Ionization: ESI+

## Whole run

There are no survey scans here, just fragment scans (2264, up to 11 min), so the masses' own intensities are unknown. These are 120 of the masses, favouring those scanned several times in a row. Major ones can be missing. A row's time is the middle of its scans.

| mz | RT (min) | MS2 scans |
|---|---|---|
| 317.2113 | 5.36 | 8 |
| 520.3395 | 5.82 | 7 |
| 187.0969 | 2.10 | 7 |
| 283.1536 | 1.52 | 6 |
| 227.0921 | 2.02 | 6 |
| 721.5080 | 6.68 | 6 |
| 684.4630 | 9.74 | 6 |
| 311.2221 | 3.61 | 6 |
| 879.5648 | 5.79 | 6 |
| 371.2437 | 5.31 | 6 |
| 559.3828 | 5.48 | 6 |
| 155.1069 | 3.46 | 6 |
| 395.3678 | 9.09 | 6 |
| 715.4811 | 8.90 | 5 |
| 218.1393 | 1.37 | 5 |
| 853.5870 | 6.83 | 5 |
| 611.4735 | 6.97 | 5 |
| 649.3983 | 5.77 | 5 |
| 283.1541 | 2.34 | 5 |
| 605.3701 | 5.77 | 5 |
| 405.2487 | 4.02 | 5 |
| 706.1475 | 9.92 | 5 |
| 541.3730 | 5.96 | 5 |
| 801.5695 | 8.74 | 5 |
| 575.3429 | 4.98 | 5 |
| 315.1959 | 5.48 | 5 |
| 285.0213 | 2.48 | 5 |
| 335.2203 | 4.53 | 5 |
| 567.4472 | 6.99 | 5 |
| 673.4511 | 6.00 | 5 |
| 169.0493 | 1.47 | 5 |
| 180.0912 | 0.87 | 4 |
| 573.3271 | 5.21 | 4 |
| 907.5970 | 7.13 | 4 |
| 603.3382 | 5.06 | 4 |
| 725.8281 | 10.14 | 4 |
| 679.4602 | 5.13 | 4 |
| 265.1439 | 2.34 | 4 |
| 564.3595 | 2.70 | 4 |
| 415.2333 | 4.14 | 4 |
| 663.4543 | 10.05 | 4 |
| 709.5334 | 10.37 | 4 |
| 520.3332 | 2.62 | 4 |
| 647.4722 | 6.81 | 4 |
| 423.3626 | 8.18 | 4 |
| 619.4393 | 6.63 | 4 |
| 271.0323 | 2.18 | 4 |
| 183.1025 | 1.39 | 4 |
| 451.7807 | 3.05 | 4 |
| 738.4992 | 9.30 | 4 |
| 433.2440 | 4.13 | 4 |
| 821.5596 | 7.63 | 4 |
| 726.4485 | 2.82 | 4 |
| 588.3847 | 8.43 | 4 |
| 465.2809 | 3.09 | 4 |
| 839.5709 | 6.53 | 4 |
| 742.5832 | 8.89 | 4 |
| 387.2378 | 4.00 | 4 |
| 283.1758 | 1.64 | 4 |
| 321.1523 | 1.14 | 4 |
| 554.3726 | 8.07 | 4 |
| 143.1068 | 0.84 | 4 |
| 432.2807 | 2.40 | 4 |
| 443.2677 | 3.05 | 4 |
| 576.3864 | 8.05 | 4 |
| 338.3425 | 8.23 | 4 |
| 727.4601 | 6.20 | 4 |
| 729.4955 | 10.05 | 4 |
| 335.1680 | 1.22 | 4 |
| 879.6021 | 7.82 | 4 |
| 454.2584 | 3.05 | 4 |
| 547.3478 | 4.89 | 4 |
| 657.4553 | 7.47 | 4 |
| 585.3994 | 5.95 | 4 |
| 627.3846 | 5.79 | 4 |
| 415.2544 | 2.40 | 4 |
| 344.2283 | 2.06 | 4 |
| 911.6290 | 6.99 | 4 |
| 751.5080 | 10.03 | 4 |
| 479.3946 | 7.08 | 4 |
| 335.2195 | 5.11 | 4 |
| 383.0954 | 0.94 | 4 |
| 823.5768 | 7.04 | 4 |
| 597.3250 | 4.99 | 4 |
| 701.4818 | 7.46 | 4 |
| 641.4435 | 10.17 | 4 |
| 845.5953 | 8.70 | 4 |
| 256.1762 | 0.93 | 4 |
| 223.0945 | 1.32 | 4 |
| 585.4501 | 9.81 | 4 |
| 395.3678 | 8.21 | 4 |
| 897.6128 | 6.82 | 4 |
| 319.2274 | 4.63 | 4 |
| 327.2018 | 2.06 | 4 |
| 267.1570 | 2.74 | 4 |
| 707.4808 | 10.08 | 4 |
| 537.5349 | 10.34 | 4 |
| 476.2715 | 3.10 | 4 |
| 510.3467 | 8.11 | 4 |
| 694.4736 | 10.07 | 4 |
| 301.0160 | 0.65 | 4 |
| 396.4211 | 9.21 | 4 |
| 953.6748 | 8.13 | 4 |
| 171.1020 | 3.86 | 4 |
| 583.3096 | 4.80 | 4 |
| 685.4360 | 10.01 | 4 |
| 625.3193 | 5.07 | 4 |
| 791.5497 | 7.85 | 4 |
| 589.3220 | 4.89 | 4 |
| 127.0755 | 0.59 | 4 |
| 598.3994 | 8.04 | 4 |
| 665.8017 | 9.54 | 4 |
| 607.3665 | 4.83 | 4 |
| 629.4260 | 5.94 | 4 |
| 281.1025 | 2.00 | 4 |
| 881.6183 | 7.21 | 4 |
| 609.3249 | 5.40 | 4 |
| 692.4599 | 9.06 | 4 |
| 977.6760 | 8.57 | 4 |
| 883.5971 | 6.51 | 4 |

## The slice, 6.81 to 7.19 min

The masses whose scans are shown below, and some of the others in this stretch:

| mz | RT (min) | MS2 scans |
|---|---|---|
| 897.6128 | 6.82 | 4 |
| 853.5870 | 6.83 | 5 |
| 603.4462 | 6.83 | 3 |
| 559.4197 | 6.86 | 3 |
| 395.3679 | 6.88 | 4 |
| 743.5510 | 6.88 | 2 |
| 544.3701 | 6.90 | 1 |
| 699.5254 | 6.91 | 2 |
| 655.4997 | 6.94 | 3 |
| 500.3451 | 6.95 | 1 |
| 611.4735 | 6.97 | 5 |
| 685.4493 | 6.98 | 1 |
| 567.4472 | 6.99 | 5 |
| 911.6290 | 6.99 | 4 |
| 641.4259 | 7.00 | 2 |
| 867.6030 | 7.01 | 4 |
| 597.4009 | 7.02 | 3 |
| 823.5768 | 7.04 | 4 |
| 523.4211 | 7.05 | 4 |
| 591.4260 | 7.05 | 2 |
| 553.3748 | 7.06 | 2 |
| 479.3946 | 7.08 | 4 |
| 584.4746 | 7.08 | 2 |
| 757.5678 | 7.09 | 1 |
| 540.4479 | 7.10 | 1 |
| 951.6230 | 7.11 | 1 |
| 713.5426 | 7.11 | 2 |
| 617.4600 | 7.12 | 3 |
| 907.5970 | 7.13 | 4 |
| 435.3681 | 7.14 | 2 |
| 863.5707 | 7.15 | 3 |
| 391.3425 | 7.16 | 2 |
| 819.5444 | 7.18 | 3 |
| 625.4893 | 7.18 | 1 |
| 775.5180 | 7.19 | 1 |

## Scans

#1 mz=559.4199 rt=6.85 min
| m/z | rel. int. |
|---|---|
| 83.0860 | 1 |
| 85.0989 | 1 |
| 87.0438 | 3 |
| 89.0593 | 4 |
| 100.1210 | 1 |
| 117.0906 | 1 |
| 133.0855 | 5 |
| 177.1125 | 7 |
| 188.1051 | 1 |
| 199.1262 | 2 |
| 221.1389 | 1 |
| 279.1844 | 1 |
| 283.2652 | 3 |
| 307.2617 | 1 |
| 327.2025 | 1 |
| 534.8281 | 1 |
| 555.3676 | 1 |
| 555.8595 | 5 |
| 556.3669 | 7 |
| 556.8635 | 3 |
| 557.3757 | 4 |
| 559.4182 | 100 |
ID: Low-mass fragments fit 89.0593 C4H9O2+, 87.0438 C4H7O2+, 83.0860 C6H11+. Possible markers: 89.0593 (polyethylene glycol unit). No formula scored well. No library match.

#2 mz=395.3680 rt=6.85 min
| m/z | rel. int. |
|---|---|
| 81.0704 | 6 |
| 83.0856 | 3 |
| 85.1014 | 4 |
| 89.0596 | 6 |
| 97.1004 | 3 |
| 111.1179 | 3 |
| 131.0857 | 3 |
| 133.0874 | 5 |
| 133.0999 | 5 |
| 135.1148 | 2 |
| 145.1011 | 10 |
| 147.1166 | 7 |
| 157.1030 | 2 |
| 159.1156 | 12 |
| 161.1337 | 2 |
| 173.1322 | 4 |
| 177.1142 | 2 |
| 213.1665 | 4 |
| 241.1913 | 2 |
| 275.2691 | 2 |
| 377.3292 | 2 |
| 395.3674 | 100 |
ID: The ion is C29H47+. A better scan would help confirm this.

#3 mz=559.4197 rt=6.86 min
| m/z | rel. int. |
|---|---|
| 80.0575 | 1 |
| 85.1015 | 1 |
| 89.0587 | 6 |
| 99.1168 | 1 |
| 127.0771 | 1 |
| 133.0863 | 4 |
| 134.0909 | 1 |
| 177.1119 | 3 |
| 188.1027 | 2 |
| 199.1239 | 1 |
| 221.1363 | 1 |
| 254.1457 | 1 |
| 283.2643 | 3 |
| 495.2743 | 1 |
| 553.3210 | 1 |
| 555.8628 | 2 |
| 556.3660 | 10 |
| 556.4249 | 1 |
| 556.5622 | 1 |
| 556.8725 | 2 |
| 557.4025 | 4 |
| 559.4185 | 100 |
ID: Low-mass fragments fit 99.1168 C7H15+, 85.1015 C6H13+. No formula scored well. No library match.

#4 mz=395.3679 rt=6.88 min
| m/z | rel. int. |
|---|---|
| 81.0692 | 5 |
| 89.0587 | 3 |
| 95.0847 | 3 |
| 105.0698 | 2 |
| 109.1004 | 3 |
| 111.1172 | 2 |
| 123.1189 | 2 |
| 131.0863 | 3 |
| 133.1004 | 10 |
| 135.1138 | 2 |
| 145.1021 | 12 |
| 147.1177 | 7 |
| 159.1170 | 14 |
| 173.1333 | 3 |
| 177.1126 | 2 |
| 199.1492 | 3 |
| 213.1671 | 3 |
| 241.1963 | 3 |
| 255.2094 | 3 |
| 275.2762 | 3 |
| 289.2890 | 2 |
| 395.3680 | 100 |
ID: Ion formula probably C29H47+.
Candidates, with the chance of each:
Ikshusterol, CCC(CCC(C)C1CCC2C3C(O)C=C4CC(O)CCC4(C)C3CCC12C)C(C)C as [M+H-2H2O]+: 19%
Stigmast-4-ene-3,6-diol, CCC(CCC(C)C1CCC2C3CC(O)C4=CC(O)CCC4(C)C3CCC12C)C(C)C as [M+H-2H2O]+: 4%
CCC(CCC(C)C1CCC2C3C=CC4=CC=CCC4(C)C3CCC12C)C(C)C as [M+H]+: 4%
none of these: 73%

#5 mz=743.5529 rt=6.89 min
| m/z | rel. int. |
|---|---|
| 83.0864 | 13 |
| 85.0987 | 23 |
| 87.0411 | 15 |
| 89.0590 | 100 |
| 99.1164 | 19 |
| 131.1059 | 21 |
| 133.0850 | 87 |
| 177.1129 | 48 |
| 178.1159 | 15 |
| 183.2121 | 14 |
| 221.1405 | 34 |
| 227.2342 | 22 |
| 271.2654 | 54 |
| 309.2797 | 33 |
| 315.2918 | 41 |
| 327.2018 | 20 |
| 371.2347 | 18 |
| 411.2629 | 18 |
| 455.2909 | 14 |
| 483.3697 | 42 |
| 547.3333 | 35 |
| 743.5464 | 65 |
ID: Low-mass fragments fit 99.1164 C7H15+. No formula scored well. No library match.

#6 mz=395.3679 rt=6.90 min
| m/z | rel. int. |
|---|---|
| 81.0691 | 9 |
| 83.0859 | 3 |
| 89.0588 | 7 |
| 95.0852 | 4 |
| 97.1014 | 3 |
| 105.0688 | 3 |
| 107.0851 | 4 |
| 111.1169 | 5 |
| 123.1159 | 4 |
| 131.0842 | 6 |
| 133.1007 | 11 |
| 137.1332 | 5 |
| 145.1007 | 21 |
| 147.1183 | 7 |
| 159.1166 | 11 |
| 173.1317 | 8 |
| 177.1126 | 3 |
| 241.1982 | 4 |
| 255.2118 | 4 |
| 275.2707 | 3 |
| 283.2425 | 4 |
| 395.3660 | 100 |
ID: Ion formula probably C29H47+. Likely class: Steroids and steroid derivatives.
Candidates, with the chance of each:
Ikshusterol, CCC(CCC(C)C1CCC2C3C(O)C=C4CC(O)CCC4(C)C3CCC12C)C(C)C as [M+H-2H2O]+: 19%
Stigmast-4-ene-3,6-diol, CCC(CCC(C)C1CCC2C3CC(O)C4=CC(O)CCC4(C)C3CCC12C)C(C)C as [M+H-2H2O]+: 4%
CCC(CCC(C)C1CCC2C3C=CC4=CC=CCC4(C)C3CCC12C)C(C)C as [M+H]+: 4%
none of these: 73%

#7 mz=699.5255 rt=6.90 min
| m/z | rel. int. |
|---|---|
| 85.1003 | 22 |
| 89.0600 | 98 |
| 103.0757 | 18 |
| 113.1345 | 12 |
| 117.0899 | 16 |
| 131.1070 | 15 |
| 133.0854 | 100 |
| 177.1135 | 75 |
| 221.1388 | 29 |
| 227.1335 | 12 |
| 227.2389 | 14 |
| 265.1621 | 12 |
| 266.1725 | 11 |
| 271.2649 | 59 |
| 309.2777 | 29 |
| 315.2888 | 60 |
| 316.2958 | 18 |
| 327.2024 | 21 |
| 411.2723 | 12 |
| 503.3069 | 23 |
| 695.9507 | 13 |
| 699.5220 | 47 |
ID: Ion C36H75O12+, likely [M+H]+ of C36H74O12; structure open.
Candidates for C36H74O12 [M+H]+, with the chance of each:
CCCCCCCCCCCCCCOCCOCCOCCOCCOCCOCCOCCOCCOCCOCCOCCO: 20%
CCCCCCCCCCCCCOCCOCCOCCOCC(C)OCCOCCOCCOCCOCCOCCOCCO (in silico): 5%
none of these: 75%

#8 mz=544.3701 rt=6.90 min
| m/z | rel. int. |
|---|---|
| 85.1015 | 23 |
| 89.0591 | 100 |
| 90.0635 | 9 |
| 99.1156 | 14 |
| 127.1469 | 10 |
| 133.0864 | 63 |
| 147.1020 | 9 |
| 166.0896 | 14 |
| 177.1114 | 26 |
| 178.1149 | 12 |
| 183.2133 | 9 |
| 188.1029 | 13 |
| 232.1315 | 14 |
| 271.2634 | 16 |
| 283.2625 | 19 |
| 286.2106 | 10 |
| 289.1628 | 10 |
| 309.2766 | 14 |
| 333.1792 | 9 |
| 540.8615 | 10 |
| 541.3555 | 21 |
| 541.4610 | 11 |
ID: Ion formula probably C25H54NO11+.

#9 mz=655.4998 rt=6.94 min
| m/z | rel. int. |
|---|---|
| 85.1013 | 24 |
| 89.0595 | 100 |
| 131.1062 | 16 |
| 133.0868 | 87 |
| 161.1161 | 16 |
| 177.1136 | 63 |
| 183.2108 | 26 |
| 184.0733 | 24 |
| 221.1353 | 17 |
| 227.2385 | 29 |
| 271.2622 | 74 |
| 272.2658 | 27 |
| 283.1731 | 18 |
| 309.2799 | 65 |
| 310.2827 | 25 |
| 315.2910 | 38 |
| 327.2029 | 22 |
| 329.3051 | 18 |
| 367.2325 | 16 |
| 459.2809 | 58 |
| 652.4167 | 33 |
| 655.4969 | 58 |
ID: Ion C34H71O11+, likely [M+H]+ of C34H70O11; structure open.

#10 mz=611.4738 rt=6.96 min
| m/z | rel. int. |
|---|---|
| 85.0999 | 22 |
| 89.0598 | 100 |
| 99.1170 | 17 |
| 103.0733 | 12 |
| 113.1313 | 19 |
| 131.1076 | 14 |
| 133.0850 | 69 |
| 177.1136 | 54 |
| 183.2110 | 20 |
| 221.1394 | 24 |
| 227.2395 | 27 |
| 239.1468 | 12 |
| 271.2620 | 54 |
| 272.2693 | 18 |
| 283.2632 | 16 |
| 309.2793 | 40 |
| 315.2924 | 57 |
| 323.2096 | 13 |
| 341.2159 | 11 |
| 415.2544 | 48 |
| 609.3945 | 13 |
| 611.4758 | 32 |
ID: Ion formula probably C32H67O10+. A better scan would help confirm this.

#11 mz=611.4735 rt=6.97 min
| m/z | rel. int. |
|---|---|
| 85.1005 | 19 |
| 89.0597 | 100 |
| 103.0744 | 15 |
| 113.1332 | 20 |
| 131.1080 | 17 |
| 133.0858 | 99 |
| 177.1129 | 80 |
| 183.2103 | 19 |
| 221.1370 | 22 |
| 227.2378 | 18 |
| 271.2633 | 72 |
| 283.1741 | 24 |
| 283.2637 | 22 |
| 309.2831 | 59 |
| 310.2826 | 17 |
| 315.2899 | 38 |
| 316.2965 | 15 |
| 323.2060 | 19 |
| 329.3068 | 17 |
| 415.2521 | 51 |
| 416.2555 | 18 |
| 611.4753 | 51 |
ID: Ion C32H67O10+, likely [M+H]+ of C32H66O10; structure open.
Candidates for C32H66O10 [M+H]+, with the chance of each:
CCCCCCCCCCCCCCOCCOCCOCCOCCOCCOCCOCCOCCOCCO: 21%
none of these: 79%

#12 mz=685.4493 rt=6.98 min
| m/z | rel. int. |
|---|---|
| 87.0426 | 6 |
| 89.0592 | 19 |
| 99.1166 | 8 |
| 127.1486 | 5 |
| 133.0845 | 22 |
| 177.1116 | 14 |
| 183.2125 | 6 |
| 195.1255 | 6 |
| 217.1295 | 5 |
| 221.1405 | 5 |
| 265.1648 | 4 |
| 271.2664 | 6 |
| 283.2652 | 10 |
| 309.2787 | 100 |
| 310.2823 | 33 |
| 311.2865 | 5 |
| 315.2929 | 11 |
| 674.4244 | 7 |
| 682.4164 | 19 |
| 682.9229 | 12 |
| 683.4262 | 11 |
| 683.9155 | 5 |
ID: Low-mass fragments fit 127.1486 C9H19+, 99.1166 C7H15+, 89.0592 C4H9O2+. Possible markers: 89.0592 (polyethylene glycol unit). No formula scored well. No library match.

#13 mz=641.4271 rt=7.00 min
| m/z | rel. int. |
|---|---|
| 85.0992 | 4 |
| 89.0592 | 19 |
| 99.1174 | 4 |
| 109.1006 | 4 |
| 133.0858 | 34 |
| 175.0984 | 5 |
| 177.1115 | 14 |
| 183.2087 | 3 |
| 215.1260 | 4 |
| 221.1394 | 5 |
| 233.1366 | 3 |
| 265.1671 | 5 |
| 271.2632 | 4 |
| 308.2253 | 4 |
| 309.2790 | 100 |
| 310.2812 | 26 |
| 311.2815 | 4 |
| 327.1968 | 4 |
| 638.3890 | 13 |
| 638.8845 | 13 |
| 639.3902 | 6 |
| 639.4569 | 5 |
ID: Ion formula probably C35H61O10+.

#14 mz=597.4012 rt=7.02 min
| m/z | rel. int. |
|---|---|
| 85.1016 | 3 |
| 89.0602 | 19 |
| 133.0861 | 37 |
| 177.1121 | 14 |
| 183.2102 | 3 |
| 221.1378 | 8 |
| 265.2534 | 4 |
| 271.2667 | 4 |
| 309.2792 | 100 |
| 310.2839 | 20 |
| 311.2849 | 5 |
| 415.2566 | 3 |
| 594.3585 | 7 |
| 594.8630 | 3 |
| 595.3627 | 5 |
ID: Low-mass fragments fit 89.0602 C4H9O2+. Possible markers: 89.0602 (polyethylene glycol unit). No formula scored well. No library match.

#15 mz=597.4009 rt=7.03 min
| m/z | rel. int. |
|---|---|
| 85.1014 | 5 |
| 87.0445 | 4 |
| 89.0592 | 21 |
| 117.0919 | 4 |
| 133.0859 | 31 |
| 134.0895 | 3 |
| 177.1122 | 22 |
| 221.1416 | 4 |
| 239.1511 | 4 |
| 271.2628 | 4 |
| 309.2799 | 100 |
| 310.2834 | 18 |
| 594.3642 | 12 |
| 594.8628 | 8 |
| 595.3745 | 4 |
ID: Low-mass fragments fit 89.0592 C4H9O2+, 85.1014 C6H13+. Possible markers: 89.0592 (polyethylene glycol unit). No formula scored well. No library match.

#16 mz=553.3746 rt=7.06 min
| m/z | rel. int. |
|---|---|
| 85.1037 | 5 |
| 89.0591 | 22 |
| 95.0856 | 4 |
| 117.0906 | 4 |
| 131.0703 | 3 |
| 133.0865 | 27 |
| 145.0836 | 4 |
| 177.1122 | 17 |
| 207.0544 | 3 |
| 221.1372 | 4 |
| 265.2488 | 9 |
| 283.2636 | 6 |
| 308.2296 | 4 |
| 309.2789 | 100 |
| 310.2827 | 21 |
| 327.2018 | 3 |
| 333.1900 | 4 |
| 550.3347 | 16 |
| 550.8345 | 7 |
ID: Low-mass fragments fit 89.0591 C4H9O2+. Possible markers: 89.0591 (polyethylene glycol unit). No formula scored well. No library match.

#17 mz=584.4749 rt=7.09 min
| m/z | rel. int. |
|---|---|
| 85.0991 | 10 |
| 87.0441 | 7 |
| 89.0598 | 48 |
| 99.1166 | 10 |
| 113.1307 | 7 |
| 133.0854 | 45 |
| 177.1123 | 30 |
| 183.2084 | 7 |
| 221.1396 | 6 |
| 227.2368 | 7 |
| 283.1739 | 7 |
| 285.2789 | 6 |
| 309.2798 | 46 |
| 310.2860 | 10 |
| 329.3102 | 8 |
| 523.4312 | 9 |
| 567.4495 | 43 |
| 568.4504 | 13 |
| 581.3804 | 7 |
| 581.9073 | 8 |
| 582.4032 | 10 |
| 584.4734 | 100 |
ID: Mass differences fit NH3 to 567.4495. Ion C30H66NO9+, likely [M+NH4]+ of C30H62O9; structure open. Likely class: Organooxygen compounds.
Candidates for C30H62O9 [M+NH4]+, with the chance of each:
CCCCCCCCCCCCCCOCCOCCOCCOCCOCCOCCOCCOCCO: 51%
none of these: 49%

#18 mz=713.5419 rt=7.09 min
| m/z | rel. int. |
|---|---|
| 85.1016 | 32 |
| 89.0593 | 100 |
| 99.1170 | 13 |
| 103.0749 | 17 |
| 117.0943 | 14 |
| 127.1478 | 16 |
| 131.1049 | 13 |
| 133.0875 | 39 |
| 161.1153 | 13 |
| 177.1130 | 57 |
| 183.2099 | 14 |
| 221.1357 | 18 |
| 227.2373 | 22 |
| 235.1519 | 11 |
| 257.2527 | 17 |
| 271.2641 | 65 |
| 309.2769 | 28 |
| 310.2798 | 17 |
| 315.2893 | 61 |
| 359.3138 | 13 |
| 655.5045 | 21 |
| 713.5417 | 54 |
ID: Low-mass fragments fit 127.1478 C9H19+, 99.1170 C7H15+, 89.0593 C4H9O2+, 85.1016 C6H13+. Possible markers: 89.0593 (polyethylene glycol unit). No formula scored well. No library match.

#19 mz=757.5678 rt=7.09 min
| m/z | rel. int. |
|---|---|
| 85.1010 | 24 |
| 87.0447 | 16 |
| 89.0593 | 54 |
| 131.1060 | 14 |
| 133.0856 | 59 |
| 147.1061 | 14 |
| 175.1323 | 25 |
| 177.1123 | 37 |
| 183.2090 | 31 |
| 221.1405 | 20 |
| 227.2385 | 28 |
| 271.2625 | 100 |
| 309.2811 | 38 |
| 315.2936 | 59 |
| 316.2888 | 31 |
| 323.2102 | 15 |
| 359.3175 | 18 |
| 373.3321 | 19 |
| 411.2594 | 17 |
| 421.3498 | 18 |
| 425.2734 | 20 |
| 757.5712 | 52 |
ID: Assigned product ions: 271.2625 C17H35O2+, 89.0593 C4H9O2+. Ion C39H81O13+, likely [M+H]+ of C39H80O13; structure open.
Candidates for C39H80O13 [M+H]+, with the chance of each:
CCCCCCCCCCCCCCCOCCOCCOCCOCCOCCOCCOCCOCCOCCOCCOCCOCCO: 9%
CCCCCCCCCCCCCOCC(CC)OCCOCCOCCOCCOCCOCCOCCOCCOCCOCCOCCO: 3%
none of these: 88%

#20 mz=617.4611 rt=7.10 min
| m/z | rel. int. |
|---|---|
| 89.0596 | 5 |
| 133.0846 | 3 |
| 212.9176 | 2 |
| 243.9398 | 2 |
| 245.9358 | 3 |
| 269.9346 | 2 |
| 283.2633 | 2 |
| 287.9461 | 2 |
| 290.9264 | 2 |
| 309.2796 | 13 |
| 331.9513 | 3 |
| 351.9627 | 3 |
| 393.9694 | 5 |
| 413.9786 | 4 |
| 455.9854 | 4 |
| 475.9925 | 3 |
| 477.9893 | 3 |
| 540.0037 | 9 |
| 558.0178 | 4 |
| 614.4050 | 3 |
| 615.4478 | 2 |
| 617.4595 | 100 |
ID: Low-mass fragments fit 89.0596 C4H9O2+. Possible markers: 89.0596 (polyethylene glycol unit). No formula scored well. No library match.

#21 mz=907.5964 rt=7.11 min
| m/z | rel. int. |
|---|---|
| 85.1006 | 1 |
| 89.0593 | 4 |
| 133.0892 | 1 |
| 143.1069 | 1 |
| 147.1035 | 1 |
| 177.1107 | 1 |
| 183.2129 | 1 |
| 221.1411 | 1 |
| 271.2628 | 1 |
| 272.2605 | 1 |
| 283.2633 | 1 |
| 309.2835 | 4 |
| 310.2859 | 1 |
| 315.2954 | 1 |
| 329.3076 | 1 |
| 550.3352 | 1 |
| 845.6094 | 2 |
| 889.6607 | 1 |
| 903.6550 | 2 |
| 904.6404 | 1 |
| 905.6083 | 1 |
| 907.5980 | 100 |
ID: Low-mass fragments fit 143.1069 C8H15O2+, 89.0593 C4H9O2+, 85.1006 C6H13+. Possible markers: 89.0593 (polyethylene glycol unit). No formula scored well. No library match.

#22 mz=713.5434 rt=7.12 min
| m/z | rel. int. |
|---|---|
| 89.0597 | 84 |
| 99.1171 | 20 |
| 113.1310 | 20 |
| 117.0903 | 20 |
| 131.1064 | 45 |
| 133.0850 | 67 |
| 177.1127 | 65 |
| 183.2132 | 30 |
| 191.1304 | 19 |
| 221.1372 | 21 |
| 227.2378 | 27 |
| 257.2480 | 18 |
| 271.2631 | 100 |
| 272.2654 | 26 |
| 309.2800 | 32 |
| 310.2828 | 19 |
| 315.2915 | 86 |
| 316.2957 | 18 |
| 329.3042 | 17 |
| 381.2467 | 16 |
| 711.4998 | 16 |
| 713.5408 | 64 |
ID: Low-mass fragments fit 99.1171 C7H15+, 89.0597 C4H9O2+. Possible markers: 89.0597 (polyethylene glycol unit). No formula scored well. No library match.

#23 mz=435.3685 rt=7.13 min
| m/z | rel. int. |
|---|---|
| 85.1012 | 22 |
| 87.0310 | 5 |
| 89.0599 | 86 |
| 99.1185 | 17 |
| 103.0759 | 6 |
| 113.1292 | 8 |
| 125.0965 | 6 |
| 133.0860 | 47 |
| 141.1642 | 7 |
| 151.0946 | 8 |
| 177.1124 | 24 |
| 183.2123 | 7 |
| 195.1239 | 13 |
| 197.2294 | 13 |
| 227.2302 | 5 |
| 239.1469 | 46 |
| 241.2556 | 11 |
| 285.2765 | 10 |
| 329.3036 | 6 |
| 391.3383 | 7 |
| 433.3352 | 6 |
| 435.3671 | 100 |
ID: Ion C24H51O6+, likely [M+H]+ of C24H50O6; structure open. A better scan would help confirm this.
Candidates for C24H50O6 [M+H]+, with the chance of each:
CCCCCCCCCCCCCCOCCOCCOCCOCCOCCO: 34%
CCCCCCCCOCCOCCOCCOCCOCCOCCCCCC: 17%
CCCCCCCCCCOCCOCCOCCOCCOCCOCCCC: 4%
CCCCCCCOCCOCCOCCOCCOCCOCCCCCCC: 4%
none of these: 41%

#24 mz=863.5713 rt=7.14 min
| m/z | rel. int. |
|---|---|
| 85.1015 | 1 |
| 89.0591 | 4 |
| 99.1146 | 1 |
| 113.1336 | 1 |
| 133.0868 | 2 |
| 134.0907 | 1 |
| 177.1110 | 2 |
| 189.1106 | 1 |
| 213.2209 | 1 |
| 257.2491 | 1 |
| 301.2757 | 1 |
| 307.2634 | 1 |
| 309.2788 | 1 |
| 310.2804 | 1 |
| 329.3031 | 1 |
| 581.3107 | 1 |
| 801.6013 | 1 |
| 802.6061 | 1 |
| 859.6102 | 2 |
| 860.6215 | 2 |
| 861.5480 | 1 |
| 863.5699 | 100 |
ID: Low-mass fragments fit 89.0591 C4H9O2+, 85.1015 C6H13+. Possible markers: 89.0591 (polyethylene glycol unit). No formula scored well. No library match.

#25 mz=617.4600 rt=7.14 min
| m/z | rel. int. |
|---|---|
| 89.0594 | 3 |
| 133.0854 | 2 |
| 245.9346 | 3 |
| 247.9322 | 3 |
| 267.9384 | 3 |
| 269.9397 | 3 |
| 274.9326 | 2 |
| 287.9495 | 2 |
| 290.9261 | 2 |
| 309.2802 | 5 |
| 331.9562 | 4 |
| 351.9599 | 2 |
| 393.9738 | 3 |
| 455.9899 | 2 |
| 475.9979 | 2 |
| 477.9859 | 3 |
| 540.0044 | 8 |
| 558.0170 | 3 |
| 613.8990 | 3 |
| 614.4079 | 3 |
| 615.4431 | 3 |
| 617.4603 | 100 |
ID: Low-mass fragments fit 89.0594 C4H9O2+. Possible markers: 89.0594 (polyethylene glycol unit). No formula scored well. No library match.

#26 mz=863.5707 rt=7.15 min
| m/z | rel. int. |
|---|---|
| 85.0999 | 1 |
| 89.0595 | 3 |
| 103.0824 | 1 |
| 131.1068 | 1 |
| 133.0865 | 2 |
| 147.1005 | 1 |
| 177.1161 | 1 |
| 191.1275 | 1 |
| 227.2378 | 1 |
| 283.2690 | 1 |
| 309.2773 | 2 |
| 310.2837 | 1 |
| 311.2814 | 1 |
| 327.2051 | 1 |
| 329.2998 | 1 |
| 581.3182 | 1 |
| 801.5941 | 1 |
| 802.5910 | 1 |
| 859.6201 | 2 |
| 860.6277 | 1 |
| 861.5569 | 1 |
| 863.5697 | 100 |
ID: Low-mass fragments fit 131.1068 C7H15O2+, 89.0595 C4H9O2+. Possible markers: 89.0595 (polyethylene glycol unit). No formula scored well. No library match.

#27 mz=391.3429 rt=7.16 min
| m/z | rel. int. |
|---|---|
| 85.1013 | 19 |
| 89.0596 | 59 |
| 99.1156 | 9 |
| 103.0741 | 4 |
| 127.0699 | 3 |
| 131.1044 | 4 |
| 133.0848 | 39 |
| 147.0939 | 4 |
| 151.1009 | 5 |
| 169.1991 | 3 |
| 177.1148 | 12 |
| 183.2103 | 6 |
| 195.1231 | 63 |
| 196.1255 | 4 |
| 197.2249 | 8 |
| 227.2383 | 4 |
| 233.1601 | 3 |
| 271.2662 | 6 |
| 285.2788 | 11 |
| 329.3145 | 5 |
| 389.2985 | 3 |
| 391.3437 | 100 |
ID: Ion C22H47O5+, likely [M+H]+ of C22H46O5; structure open. A better scan would help confirm this.
Candidates for C22H46O5 [M+H]+, with the chance of each:
2-[2-[2-(2-tetradecoxyethoxy)ethoxy]ethoxy]ethanol, CCCCCCCCCCCCCCOCCOCCOCCOCCO: 30%
1-[2-[2-[2-(2-hexoxyethoxy)ethoxy]ethoxy]ethoxy]octane, CCCCCCCCOCCOCCOCCOCCOCCCCCC: 6%
2-[2-[2-(2-tetradecan-6-yloxyethoxy)ethoxy]ethoxy]ethanol, CCCCCCCCC(CCCCC)OCCOCCOCCOCCO: 5%
1-[2-[2-[2-(2-heptoxyethoxy)ethoxy]ethoxy]ethoxy]heptane, CCCCCCCOCCOCCOCCOCCOCCCCCCC: 4%
3-[2-[2-(2-tridecoxyethoxy)ethoxy]ethoxy]propan-1-ol, CCCCCCCCCCCCCOCCOCCOCCOCCCO: 4%
none of these: 51%

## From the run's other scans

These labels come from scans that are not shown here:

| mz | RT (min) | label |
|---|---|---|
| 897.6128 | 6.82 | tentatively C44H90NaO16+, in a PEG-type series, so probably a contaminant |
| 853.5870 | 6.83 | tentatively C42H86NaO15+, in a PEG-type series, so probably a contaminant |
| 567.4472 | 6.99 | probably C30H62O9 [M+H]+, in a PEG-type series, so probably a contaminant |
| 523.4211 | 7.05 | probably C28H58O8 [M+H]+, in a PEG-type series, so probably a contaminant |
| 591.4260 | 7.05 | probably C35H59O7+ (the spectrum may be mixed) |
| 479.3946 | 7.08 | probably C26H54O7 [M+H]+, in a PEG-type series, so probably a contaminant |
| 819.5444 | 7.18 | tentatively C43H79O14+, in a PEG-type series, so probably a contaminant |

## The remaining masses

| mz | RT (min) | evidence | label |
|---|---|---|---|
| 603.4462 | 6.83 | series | likely an ethoxylated polymer, in a series with steps of C2H4O |
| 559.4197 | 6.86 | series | likely an ethoxylated polymer, in a series with steps of C2H4O |
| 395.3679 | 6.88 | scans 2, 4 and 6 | probably C29H47+ |
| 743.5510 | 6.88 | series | likely an ethoxylated polymer, in a series with steps of C2H4O |
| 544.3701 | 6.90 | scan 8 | tentatively C25H54NO11+ |
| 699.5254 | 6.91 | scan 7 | probably C36H74O12 [M+H]+, in a PEG-type series, so probably a contaminant |
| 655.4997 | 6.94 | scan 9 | probably C34H70O11 [M+H]+, in a PEG-type series, so probably a contaminant |
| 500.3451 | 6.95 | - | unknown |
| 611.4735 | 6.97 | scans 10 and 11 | probably C32H66O10 [M+H]+, in a PEG-type series, so probably a contaminant |
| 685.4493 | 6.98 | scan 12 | unknown |
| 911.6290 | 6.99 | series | likely an ethoxylated polymer, in a series with steps of C2H4O |
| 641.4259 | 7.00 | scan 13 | tentatively C35H61O10+ |
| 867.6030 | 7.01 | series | likely an ethoxylated polymer, in a series with steps of C2H4O |
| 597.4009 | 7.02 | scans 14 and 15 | unknown |
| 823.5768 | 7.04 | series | likely an ethoxylated polymer, in a series with steps of C2H4O |
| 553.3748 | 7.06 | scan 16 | unknown |
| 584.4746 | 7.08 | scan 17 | probably C30H62O9 [M+NH4]+ |
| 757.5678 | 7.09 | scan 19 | probably C39H80O13 [M+H]+ |
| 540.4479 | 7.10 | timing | probably [M+NH4]+ of the molecule that gives 523.4211 (C28H58O8), in a PEG-type series, so probably a contaminant |
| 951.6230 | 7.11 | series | likely an ethoxylated polymer, in a series with steps of C2H4O |
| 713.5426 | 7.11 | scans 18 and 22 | unknown |
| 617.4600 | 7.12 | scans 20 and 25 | unknown |
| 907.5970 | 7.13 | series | likely an ethoxylated polymer, in a series with steps of C2H4O |
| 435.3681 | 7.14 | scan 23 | probably C24H50O6 [M+H]+, in a PEG-type series, so probably a contaminant |
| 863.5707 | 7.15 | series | likely an ethoxylated polymer, in a series with steps of C2H4O |
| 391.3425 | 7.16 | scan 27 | probably C22H46O5 [M+H]+, in a PEG-type series, so probably a contaminant |
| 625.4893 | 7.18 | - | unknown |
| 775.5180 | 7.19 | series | likely an ethoxylated polymer, in a series with steps of C2H4O |

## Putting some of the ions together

- At 7.05 min, 2 masses probably come from one molecule, C28H58O8, in a PEG-type series, so probably a contaminant: 523.4211 [M+H]+ and 540.4479 [M+NH4]+.